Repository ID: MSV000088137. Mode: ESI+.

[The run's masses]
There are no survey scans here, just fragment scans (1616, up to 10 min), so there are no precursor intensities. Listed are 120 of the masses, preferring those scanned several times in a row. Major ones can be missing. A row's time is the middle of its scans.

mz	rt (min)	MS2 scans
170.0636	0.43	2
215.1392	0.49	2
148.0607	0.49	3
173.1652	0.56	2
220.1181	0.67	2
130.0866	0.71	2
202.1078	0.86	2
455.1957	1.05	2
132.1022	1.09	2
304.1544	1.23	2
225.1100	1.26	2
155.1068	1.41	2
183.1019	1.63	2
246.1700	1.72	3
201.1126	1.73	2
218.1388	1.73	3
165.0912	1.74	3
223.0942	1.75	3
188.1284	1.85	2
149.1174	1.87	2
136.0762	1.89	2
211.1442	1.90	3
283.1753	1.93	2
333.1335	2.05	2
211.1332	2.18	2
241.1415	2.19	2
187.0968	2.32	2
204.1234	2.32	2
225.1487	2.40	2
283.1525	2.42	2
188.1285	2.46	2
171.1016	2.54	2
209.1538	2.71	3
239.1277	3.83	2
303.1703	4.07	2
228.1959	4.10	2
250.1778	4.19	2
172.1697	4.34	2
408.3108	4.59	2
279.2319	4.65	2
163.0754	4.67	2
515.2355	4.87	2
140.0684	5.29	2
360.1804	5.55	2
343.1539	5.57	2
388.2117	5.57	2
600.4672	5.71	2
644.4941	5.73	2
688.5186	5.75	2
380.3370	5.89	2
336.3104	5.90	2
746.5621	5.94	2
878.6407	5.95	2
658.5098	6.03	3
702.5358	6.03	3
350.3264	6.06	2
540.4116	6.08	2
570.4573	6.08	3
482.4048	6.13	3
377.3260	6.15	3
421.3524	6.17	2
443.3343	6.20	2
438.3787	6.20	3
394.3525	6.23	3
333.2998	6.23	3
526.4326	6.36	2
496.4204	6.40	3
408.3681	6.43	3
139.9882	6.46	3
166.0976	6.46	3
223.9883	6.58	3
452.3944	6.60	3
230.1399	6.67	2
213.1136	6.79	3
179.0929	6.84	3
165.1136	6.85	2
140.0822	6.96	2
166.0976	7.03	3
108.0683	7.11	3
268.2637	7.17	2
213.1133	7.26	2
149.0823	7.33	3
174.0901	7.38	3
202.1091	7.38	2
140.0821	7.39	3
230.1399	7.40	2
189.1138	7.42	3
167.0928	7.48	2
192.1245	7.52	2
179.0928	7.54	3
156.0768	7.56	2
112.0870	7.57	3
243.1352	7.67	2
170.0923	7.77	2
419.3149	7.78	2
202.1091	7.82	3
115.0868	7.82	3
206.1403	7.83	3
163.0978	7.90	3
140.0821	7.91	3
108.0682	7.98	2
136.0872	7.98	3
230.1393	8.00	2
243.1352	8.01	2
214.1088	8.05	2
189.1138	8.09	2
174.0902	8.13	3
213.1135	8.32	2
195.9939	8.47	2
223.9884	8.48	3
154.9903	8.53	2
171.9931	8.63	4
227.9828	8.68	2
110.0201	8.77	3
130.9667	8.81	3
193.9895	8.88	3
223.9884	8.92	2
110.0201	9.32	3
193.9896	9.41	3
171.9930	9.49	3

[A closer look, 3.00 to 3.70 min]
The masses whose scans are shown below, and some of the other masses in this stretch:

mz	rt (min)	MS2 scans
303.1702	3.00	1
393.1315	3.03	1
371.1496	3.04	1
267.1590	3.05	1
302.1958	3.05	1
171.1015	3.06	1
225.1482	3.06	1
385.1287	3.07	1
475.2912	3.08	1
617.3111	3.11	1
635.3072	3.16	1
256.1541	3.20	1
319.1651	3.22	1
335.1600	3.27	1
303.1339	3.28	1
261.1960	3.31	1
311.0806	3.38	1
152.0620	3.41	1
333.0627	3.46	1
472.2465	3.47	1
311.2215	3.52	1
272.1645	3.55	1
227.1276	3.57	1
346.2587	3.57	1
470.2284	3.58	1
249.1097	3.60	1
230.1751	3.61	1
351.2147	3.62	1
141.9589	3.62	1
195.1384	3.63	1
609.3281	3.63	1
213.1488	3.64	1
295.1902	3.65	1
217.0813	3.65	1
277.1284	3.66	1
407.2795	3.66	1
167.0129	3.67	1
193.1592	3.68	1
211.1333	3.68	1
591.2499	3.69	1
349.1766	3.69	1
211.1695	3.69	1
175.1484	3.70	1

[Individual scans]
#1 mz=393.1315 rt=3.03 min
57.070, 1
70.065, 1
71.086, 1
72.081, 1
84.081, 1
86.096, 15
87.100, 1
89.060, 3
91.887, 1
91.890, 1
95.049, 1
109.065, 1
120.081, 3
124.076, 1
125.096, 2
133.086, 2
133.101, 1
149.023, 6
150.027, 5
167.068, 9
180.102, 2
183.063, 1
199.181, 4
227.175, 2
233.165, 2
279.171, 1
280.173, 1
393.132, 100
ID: Tentatively CCCSc1nc(N)c2nnn(C3CC(OCCO)C(O)C3O)c2n1 or a related isomer (C14H22N6O4S, [M+Na]+). Another ion of the same compound would help confirm this. Confidence 0.51.
Peak formulas, by exact mass:
  m/z 393.132 C14H22N6NaO4S+ (precursor)
  m/z 180.102 C10H14NO2+
  m/z 133.101 C10H13+
  m/z 125.096 C8H13O+
  m/z 124.076 C7H10NO+
  m/z 120.081 C8H10N+
  m/z 109.065 C7H9O+
  m/z 95.049 C6H7O+
  m/z 86.096 C5H12N+
  m/z 84.081 C5H10N+
  m/z 72.081 C4H10N+
  m/z 71.086 C5H11+
  m/z 70.065 C4H8N+
  m/z 57.070 C4H9+

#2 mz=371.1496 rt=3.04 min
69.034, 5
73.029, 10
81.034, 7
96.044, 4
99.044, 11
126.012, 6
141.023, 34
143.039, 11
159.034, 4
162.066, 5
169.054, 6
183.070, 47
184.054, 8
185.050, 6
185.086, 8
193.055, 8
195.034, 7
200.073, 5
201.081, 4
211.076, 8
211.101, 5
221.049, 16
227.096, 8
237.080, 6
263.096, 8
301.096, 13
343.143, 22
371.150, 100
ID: Appears at about the same time as scan 1, and the two masses fit one molecule, C14H22N6O4S, as [M+Na]+ there and [M+H]+ here. Tentatively CCCSc1nc(N)c2nnn(C3CC(OCCO)C(O)C3O)c2n1 or a related isomer (C14H22N6O4S, [M+H]+). Confidence 0.52. Class: Thioethers.
Peak formulas, by exact mass:
  m/z 371.150 C14H23N6O4S+ (precursor)
  m/z 301.096 C11H17N4O4S+ (C3H6N2 lost)
  m/z 263.096 C12H15N4OS+
  m/z 237.080 C10H13N4OS+
  m/z 227.096 C9H15N4OS+
  m/z 221.049 C9H9N4OS+
  m/z 211.101 C9H15N4S+
  m/z 211.076 C7H11N6S+
  m/z 201.081 C7H13N4OS+
  m/z 200.073 C7H12N4OS+•
  m/z 195.034 C7H7N4OS+
  m/z 193.055 C8H9N4S+
  m/z 185.086 C7H13N4S+
  m/z 185.050 C6H9N4OS+
  m/z 184.054 C7H10N3OS+
  m/z 183.070 C7H11N4S+
  m/z 169.054 C6H9N4S+
  m/z 162.066 C8H8N3O+
  m/z 159.034 C4H7N4OS+
  m/z 143.039 C4H7N4S+
  m/z 141.023 C4H5N4S+
  m/z 126.012 C4H4N3S+
  m/z 99.044 C5H7O2+
  m/z 96.044 C5H6NO+
  m/z 81.034 C5H5O+
  m/z 73.029 C3H5O2+
  m/z 69.034 C4H5O+
Possible structures for C14H22N6O4S [M+H]+ (probability):
  41% CCCSc1nc(N)c2nnn(C3CC(OCCO)C(O)C3O)c2n1
  59% something else

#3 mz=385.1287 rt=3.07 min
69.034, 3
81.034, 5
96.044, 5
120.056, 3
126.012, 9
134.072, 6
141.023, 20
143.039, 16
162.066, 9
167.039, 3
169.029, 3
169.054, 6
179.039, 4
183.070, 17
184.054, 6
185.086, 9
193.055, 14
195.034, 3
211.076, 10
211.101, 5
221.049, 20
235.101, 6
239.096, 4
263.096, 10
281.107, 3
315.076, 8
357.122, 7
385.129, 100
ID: C14H21N6O5S+; most likely C14H20N6O5S as [M+H]+. No structure assigned. Confidence 0.89.
Peak formulas, by exact mass:
  m/z 385.129 C14H21N6O5S+ (precursor)
  m/z 315.076 C11H15N4O5S+ (C3H6N2 lost)
  m/z 281.107 C12H17N4O2S+
  m/z 239.096 C10H15N4OS+
  m/z 221.049 C9H9N4OS+
  m/z 211.101 C9H15N4S+
  m/z 195.034 C7H7N4OS+
  m/z 193.055 C8H9N4S+
  m/z 185.086 C7H13N4S+
  m/z 184.054 C7H10N3OS+
  m/z 183.070 C7H11N4S+
  m/z 179.039 C7H7N4S+
  m/z 169.054 C6H9N4S+
  m/z 167.039 C6H7N4S+
  m/z 162.066 C8H8N3O+
  m/z 143.039 C4H7N4S+
  m/z 141.023 C4H5N4S+
  m/z 134.072 C7H8N3+
  m/z 126.012 C4H4N3S+
  m/z 120.056 C6H6N3+
  m/z 96.044 C5H6NO+
  m/z 81.034 C5H5O+
  m/z 69.034 C4H5O+
Possible structures for C14H20N6O5S [M+H]+ (probability):
  18% CCCSc1nc(N)c2nnn(C3CC(OCC(=O)O)C(O)C3O)c2n1 (in silico)
  82% something else

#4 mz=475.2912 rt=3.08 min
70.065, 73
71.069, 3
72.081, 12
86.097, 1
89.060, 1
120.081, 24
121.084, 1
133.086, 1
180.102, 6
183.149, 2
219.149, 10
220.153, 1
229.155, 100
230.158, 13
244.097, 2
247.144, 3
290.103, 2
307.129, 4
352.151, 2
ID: C25H39N4O5+; most likely C25H38N4O5 as [M+H]+. No structure assigned. Confidence 1.00. Class: Polypeptides.
Peak formulas, by exact mass:
  m/z 229.155 C11H21N2O3+
  m/z 219.149 C13H19N2O+
  m/z 180.102 C10H14NO2+
  m/z 120.081 C8H10N+
  m/z 72.081 C4H10N+
  m/z 70.065 C4H8N+
Possible structures for C25H38N4O5 [M+H]+ (probability):
  8% CCC(C)C(NC(=O)C1CCCN1C(=O)C(Cc1ccccc1)NC(=O)C(N)C(C)C)C(=O)O (in silico)
  7% CC(C)CC(NC(=O)C1CCCN1C(=O)C(Cc1ccccc1)NC(=O)C(N)C(C)C)C(=O)O (in silico)
  85% something else

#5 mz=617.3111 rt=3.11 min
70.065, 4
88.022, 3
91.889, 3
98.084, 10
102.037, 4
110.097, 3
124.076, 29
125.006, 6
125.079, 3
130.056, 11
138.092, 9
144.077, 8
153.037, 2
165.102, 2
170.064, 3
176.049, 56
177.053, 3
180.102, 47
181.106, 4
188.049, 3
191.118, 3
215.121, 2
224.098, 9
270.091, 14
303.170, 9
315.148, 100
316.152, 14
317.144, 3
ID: By mass alone: 144.077 C5H10N3O2+, 138.092 C8H12NO+, 124.076 C7H10NO+.

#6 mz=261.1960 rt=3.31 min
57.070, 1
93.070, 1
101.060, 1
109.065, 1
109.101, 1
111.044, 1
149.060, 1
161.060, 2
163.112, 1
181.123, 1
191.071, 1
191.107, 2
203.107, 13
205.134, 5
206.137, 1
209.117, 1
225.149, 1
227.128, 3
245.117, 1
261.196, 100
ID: Tentative composition C16H25N2O+.

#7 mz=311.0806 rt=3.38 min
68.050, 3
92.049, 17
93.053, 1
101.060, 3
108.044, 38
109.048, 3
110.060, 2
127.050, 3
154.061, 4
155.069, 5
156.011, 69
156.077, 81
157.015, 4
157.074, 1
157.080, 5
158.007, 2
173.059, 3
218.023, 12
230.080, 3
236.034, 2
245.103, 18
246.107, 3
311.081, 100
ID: [M+H]+ of Sulfadimethoxine (C12H14N4O4S); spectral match. c1(OC)nc(NS(=O)(=O)c2ccc(N)cc2)cc(OC)n1 Could also be Sulfadoxine (COc1ncnc(NS(=O)(=O)c2ccc(N)cc2)c1OC). Compound class: Benzene and substituted derivatives.
Peak formulas, by exact mass:
  m/z 311.081 C12H15N4O4S+ (precursor)
  m/z 245.103 C12H13N4O2+ (H2O2S lost)
  m/z 218.023 C6H8N3O4S+ (C6H7N lost)
  m/z 156.077 C6H10N3O2+
  m/z 156.011 C6H6NO2S+
  m/z 154.061 C6H8N3O2+
  m/z 127.050 C5H7N2O2+
  m/z 110.060 C6H8NO+
  m/z 108.044 C6H6NO+
  m/z 92.049 C6H6N+

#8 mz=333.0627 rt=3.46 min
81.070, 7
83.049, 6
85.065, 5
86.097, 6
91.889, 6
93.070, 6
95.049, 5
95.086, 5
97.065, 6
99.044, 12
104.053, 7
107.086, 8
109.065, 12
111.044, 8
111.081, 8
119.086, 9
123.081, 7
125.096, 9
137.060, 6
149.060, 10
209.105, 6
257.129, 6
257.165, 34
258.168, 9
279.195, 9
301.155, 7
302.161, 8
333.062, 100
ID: Elutes with scan 7, and together they fit one molecule, C12H14N4O4S, as [M+H]+ there and [M+Na]+ here. The ion is then C12H14N4NaO4S+.
Peak formulas, by exact mass:
  m/z 333.062 C12H14N4NaO4S+ (precursor)
  m/z 149.060 C9H9O2+
  m/z 137.060 C8H9O2+
  m/z 125.096 C8H13O+
  m/z 123.081 C8H11O+
  m/z 119.086 C9H11+
  m/z 111.081 C7H11O+
  m/z 111.044 C6H7O2+
  m/z 109.065 C7H9O+
  m/z 107.086 C8H11+
  m/z 104.053 C4H10NS+
  m/z 99.044 C5H7O2+
  m/z 97.065 C6H9O+
  m/z 95.086 C7H11+
  m/z 95.049 C6H7O+
  m/z 93.070 C7H9+
  m/z 85.065 C5H9O+
  m/z 83.049 C5H7O+
  m/z 81.070 C6H9+

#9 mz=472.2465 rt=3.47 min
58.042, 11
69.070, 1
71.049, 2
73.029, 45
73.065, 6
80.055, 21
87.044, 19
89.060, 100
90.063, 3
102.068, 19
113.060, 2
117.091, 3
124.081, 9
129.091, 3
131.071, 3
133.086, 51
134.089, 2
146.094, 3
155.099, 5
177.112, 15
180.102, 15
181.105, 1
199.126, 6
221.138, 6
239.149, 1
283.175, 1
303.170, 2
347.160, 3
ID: Tentative composition C23H39NO7P+. The call may need more than this one scan. Confidence 0.53.
Peak formulas, by exact mass:
  m/z 180.102 C10H14NO2+
  m/z 177.112 C8H17O4+
  m/z 133.086 C6H13O3+
  m/z 89.060 C4H9O2+
  m/z 87.044 C4H7O2+
  m/z 73.065 C4H9O+
  m/z 73.029 C3H5O2+

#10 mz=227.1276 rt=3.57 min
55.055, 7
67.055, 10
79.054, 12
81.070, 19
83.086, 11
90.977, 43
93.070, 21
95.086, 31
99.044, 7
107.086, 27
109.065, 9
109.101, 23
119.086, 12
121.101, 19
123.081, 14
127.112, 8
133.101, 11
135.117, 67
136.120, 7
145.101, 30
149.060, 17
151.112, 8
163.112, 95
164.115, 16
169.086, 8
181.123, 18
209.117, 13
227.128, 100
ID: C12H19O4+; most likely C12H18O4 as [M+H]+. No structure assigned. Confidence 0.89.
Peak formulas, by exact mass:
  m/z 227.128 C12H19O4+ (precursor)
  m/z 209.117 C12H17O3+ (H2O lost)
  m/z 181.123 C11H17O2+ (CH2O2 lost)
  m/z 169.086 C9H13O3+ (C3H6O lost)
  m/z 163.112 C11H15O+ (CH2O2 + H2O lost)
  m/z 151.112 C10H15O+ (C2H4O3 lost)
  m/z 149.060 C9H9O2+
  m/z 145.101 C11H13+
  m/z 135.117 C10H15+ (C2H4O4 lost)
  m/z 133.101 C10H13+ (C2H6O4 lost)
  m/z 127.112 C8H15O+
  m/z 123.081 C8H11O+
  m/z 121.101 C9H13+
  m/z 119.086 C9H11+
  m/z 109.101 C8H13+
  m/z 109.065 C7H9O+
  m/z 107.086 C8H11+
  m/z 99.044 C5H7O2+
  m/z 95.086 C7H11+
  m/z 93.070 C7H9+
  m/z 83.086 C6H11+
  m/z 81.070 C6H9+
  m/z 79.054 C6H7+
  m/z 67.055 C5H7+
  m/z 55.055 C4H7+

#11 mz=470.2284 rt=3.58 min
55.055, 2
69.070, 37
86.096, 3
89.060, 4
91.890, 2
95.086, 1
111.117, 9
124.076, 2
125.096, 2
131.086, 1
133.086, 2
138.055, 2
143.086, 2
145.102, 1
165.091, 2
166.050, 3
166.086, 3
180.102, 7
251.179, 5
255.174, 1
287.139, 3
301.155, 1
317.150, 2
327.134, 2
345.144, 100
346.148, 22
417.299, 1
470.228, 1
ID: By mass alone: 111.117 C8H15+, 69.070 C5H9+. Candidate ion formulas, none certain: C25H32N3O6+, score 0.50.

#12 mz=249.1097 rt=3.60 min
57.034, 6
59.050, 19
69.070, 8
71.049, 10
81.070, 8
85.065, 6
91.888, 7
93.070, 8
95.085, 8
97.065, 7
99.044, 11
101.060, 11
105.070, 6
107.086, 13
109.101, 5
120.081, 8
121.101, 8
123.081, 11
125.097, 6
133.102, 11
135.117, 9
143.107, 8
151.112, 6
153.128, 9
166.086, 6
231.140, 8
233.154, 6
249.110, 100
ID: Appears at about the same time as scan 10, and the two masses fit one molecule, C12H18O4, as [M+H]+ there and [M+Na]+ here. Without that clue: By mass alone: 153.128 C10H17O+, 151.112 C10H15O+, 143.107 C8H15O2+, 135.117 C10H15+, 133.102 C10H13+, 125.097 C8H13O+, 123.081 C8H11O+, 121.101 C9H13+, 120.081 C8H10N+, 109.101 C8H13+, 107.086 C8H11+, 105.070 C8H9+, 101.060 C5H9O2+, 99.044 C5H7O2+, 97.065 C6H9O+, 95.085 C7H11+, 93.070 C7H9+, 85.065 C5H9O+, 81.070 C6H9+, 71.049 C4H7O+, 69.070 C5H9+, 59.050 C3H7O+, 57.034 C3H5O+. Often a marker: 120.081 (phenylalanine immonium); isomers are possible.

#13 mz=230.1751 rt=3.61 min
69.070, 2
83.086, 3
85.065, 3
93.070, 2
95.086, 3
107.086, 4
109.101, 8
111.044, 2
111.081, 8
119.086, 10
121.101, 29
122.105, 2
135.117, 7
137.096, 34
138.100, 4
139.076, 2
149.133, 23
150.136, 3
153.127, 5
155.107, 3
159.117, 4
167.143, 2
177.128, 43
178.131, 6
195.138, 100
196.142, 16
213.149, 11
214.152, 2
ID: Level 3: related to the [M+NH4]+ ion of 2-((1S)-1-Hydroxypentyl)-4-methoxy-2,3-dihydropyran-6-one, CCCCC(O)C1CC(OC)=CC(=O)O1, with +CH2 -O (-1.9793 Da). That gives C12H20O3 ([M+NH4]+). The scaffold is a hypothesis.
Peak formulas, by exact mass:
  m/z 213.149 C12H21O3+ (NH3 lost)
  m/z 195.138 C12H19O2+ (H2O + NH3 lost)
  m/z 177.128 C12H17O+ (2 H2O + NH3 lost)
  m/z 167.143 C11H19O+ (CH5NO2 lost)
  m/z 155.107 C9H15O2+ (C3H9NO lost)
  m/z 153.127 C10H17O+ (C2H7NO2 lost)
  m/z 149.133 C11H17+
  m/z 137.096 C9H13O+
  m/z 135.117 C10H15+
  m/z 121.101 C9H13+
  m/z 119.086 C9H11+
  m/z 111.081 C7H11O+
  m/z 111.044 C6H7O2+
  m/z 109.101 C8H13+
  m/z 107.086 C8H11+
  m/z 95.086 C7H11+
  m/z 93.070 C7H9+
  m/z 85.065 C5H9O+
  m/z 83.086 C6H11+
  m/z 69.070 C5H9+

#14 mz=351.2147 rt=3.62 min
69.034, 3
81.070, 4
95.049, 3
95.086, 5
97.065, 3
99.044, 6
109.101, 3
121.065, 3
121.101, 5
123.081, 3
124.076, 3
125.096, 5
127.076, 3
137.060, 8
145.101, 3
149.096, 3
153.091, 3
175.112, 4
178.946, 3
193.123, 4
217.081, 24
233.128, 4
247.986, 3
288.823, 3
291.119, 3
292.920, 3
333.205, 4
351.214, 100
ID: C18H32NaO5+; most likely C18H32O5 as [M+Na]+. No structure assigned. A better scan would help confirm this. Confidence 0.76.
Peak formulas, by exact mass:
  m/z 351.214 C18H32NaO5+ (precursor)
  m/z 333.205 C18H30NaO4+ (H2O lost)
  m/z 193.123 C12H17O2+
  m/z 175.112 C12H15O+
  m/z 153.091 C9H13O2+
  m/z 149.096 C10H13O+
  m/z 145.101 C11H13+
  m/z 137.060 C8H9O2+
  m/z 127.076 C7H11O2+
  m/z 125.096 C8H13O+
  m/z 123.081 C8H11O+
  m/z 121.101 C9H13+
  m/z 121.065 C8H9O+
  m/z 109.101 C8H13+
  m/z 99.044 C5H7O2+
  m/z 97.065 C6H9O+
  m/z 95.086 C7H11+
  m/z 95.049 C6H7O+
  m/z 81.070 C6H9+
  m/z 69.034 C4H5O+

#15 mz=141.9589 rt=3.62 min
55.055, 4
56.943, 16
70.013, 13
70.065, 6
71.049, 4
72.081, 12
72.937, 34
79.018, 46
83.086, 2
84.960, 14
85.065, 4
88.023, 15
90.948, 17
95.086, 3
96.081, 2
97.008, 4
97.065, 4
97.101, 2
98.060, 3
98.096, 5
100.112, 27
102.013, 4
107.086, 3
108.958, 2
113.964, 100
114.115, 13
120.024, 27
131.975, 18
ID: Reads as iron adduct ion (FeC3H4NO2+). Confidence 0.97.

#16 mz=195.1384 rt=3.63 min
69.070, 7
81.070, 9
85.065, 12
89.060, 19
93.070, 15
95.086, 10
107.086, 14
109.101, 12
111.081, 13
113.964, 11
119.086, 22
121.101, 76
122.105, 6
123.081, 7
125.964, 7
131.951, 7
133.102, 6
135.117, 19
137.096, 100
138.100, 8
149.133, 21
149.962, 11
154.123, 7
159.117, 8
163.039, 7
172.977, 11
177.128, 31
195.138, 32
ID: Comes out with scan 13, and the two masses fit one molecule, C12H20O3, as [M+NH4]+ there and [M+H-H2O]+ here. The ion is then C12H19O2+.
Peak formulas, by exact mass:
  m/z 195.138 C12H19O2+ (precursor)
  m/z 177.128 C12H17O+ (H2O lost)
  m/z 159.117 C12H15+ (2 H2O lost)
  m/z 149.133 C11H17+ (CH2O2 lost)
  m/z 137.096 C9H13O+ (C3H6O lost)
  m/z 135.117 C10H15+ (C2H4O2 lost)
  m/z 133.102 C10H13+ (C2H6O2 lost)
  m/z 123.081 C8H11O+ (C4H8O lost)
  m/z 121.101 C9H13+ (C3H6O2 lost)
  m/z 119.086 C9H11+ (C3H8O2 lost)
  m/z 111.081 C7H11O+ (C5H8O lost)
  m/z 109.101 C8H13+ (C4H6O2 lost)
  m/z 107.086 C8H11+ (C4H8O2 lost)
  m/z 95.086 C7H11+
  m/z 93.070 C7H9+
  m/z 85.065 C5H9O+
  m/z 81.070 C6H9+
  m/z 69.070 C5H9+

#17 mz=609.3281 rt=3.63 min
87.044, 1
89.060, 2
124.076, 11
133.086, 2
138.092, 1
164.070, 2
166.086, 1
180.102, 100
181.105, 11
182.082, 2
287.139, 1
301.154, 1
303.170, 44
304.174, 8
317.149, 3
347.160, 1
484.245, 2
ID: Tentative composition C33H45N4O7+. Confidence 0.87. Class: Tetrapyrroles and derivatives.
Peak formulas, by exact mass:
  m/z 303.170 C17H23N2O3+
  m/z 180.102 C10H14NO2+
  m/z 124.076 C7H10NO+

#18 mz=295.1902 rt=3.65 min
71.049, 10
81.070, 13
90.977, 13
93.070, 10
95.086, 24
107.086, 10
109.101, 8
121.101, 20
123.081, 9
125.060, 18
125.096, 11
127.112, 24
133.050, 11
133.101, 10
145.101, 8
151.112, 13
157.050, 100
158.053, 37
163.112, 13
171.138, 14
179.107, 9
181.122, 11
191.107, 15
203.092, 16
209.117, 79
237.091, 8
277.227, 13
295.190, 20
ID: C17H27O4+; most likely C17H26O4 as [M+H]+. No structure assigned. Confidence 0.74.
Peak formulas, by exact mass:
  m/z 295.190 C17H27O4+ (precursor)
  m/z 209.117 C12H17O3+ (C5H10O lost)
  m/z 191.107 C12H15O2+
  m/z 181.122 C11H17O2+
  m/z 179.107 C11H15O2+
  m/z 171.138 C10H19O2+
  m/z 163.112 C11H15O+
  m/z 157.050 C7H9O4+
  m/z 151.112 C10H15O+
  m/z 145.101 C11H13+
  m/z 133.101 C10H13+
  m/z 133.050 C5H9O4+
  m/z 127.112 C8H15O+
  m/z 125.096 C8H13O+
  m/z 125.060 C7H9O2+
  m/z 123.081 C8H11O+
  m/z 121.101 C9H13+
  m/z 109.101 C8H13+
  m/z 107.086 C8H11+
  m/z 95.086 C7H11+
  m/z 93.070 C7H9+
  m/z 81.070 C6H9+
  m/z 71.049 C4H7O+

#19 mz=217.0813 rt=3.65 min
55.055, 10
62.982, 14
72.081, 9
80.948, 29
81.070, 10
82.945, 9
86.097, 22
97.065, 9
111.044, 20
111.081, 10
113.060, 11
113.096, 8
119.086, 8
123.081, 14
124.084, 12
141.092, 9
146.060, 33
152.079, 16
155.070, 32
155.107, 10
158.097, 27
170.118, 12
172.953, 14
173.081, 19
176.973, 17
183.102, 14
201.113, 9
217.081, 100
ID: By mass alone: 158.097 C11H12N+, 113.060 C6H9O2+, 111.044 C6H7O2+, 86.097 C5H12N+, 72.081 C4H10N+, 55.055 C4H7+. Often a marker: 86.097 (leucine or isoleucine immonium); isomers are possible.

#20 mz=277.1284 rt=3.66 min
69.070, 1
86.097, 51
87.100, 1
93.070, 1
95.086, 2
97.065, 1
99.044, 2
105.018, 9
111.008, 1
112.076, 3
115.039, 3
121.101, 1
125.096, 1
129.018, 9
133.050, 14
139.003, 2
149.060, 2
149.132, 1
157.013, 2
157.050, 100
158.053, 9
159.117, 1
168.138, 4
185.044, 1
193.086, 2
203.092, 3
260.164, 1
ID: By mass alone: 133.050 C5H9O4+, 129.018 C5H5O4+, 105.018 C3H5O4+, 86.097 C5H12N+. Often a marker: 86.097 (leucine or isoleucine immonium); isomers are possible.

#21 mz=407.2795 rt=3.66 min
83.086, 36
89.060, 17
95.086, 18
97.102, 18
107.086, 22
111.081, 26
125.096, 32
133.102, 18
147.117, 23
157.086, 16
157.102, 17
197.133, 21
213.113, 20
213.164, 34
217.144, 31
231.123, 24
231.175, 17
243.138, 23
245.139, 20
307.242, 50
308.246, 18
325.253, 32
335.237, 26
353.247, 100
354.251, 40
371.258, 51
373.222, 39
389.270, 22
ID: Composition C24H39O5+; not identified further. Confidence 1.00. Class: Steroids and steroid derivatives.
Peak formulas, by exact mass:
  m/z 389.270 C24H37O4+ (H2O lost)
  m/z 371.258 C24H35O3+ (2 H2O lost)
  m/z 353.247 C24H33O2+ (3 H2O lost)
  m/z 335.237 C24H31O+
  m/z 325.253 C23H33O+
  m/z 307.242 C23H31+
  m/z 245.139 C12H21O5+
  m/z 231.175 C16H23O+
  m/z 231.123 C11H19O5+
  m/z 217.144 C11H21O4+
  m/z 213.164 C16H21+
  m/z 213.113 C11H17O4+
  m/z 197.133 C15H17+
  m/z 157.102 C12H13+
  m/z 157.086 C8H13O3+
  m/z 147.117 C11H15+
  m/z 133.102 C10H13+
  m/z 125.096 C8H13O+
  m/z 111.081 C7H11O+
  m/z 107.086 C8H11+
  m/z 97.102 C7H13+
  m/z 95.086 C7H11+
  m/z 83.086 C6H11+

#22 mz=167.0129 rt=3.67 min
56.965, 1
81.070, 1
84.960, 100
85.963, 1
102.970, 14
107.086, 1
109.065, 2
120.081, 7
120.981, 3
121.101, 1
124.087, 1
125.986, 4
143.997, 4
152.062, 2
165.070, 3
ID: Reads as calcium adduct ion (CaC5H7N2O2+). Confidence 0.86.

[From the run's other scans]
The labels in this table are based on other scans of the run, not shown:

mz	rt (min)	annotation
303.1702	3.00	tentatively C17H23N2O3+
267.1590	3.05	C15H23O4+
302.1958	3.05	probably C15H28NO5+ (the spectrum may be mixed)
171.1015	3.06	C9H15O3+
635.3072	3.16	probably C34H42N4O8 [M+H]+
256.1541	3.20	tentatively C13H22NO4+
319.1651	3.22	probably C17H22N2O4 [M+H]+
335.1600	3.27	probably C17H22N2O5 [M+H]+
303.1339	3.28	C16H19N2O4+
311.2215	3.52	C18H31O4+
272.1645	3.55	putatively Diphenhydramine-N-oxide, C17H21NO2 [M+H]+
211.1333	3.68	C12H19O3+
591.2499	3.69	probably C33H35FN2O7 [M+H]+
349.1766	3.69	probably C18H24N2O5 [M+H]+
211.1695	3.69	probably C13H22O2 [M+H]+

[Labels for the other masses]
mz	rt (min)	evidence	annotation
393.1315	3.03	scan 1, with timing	probably [M+Na]+ of the molecule that gives 371.1496 (tentatively CCCSc1nc(N)c2nnn(C3CC(OCCO)C(O)C3O)c2n1 or an isomer)
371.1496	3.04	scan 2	tentatively CCCSc1nc(N)c2nnn(C3CC(OCCO)C(O)C3O)c2n1 or an isomer, C14H22N6O4S [M+H]+
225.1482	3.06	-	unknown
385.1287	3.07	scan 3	probably C14H20N6O5S [M+H]+
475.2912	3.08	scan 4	probably C25H38N4O5 [M+H]+
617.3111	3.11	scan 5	unknown
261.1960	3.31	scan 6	tentatively C16H25N2O+
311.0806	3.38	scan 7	putatively Sulfadimethoxine or an isomer, C12H14N4O4S [M+H]+, often an added standard
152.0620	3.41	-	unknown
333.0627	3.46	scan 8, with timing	probably [M+Na]+ of the molecule that gives 311.0806 (putatively Sulfadimethoxine or an isomer), often an added standard
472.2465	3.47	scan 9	tentatively C23H39NO7P+
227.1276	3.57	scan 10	probably C12H18O4 [M+H]+
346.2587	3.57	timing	probably [M+NH4]+ of the molecule that gives 351.2147 (C18H32O5)
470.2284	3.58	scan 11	unknown
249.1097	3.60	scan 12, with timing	probably [M+Na]+ of the molecule that gives 227.1276 (C12H18O4)
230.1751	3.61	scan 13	probably C12H20O3 [M+NH4]+
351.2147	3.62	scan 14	probably C18H32O5 [M+Na]+
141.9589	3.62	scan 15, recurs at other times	probably an iron adduct ion (perhaps background, or a peak's tail)
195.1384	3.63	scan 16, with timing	probably [M+H-H2O]+ of the molecule that gives 230.1751 (C12H20O3)
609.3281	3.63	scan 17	tentatively C33H45N4O7+
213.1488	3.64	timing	probably [M+H]+ of the molecule that gives 230.1751 (C12H20O3)
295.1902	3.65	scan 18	probably C17H26O4 [M+H]+
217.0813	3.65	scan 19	unknown
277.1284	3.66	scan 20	unknown
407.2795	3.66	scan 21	C24H39O5+
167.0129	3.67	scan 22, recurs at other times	probably a calcium adduct ion (perhaps background, or a peak's tail)
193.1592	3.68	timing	probably [M+H-H2O]+ of the molecule that gives 211.1695 (C13H22O2)
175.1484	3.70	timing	probably [M+H-2H2O]+ of the molecule that gives 211.1695 (C13H22O2)

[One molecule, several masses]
- At 3.04 min, 2 masses probably come from one molecule, tentatively CCCSc1nc(N)c2nnn(C3CC(OCCO)C(O)C3O)c2n1 or an isomer (C14H22N6O4S): 371.1496 [M+H]+ and 393.1315 [M+Na]+.
- At 3.38 min, 2 masses probably come from one molecule, putatively Sulfadimethoxine or an isomer (C12H14N4O4S), often an added standard: 311.0806 [M+H]+ and 333.0627 [M+Na]+.
- At 3.57 min, 2 masses probably come from one molecule, C12H18O4: 227.1276 [M+H]+ and 249.1097 [M+Na]+.
- At 3.61 min, 3 masses probably come from one molecule, C12H20O3: 230.1751 [M+NH4]+, 213.1488 [M+H]+ and 195.1384 [M+H-H2O]+.
- At 3.62 min, 2 masses probably come from one molecule, C18H32O5: 351.2147 [M+Na]+ and 346.2587 [M+NH4]+.
- At 3.69 min, 3 masses probably come from one molecule, C13H22O2: 211.1695 [M+H]+, 193.1592 [M+H-H2O]+ and 175.1484 [M+H-2H2O]+.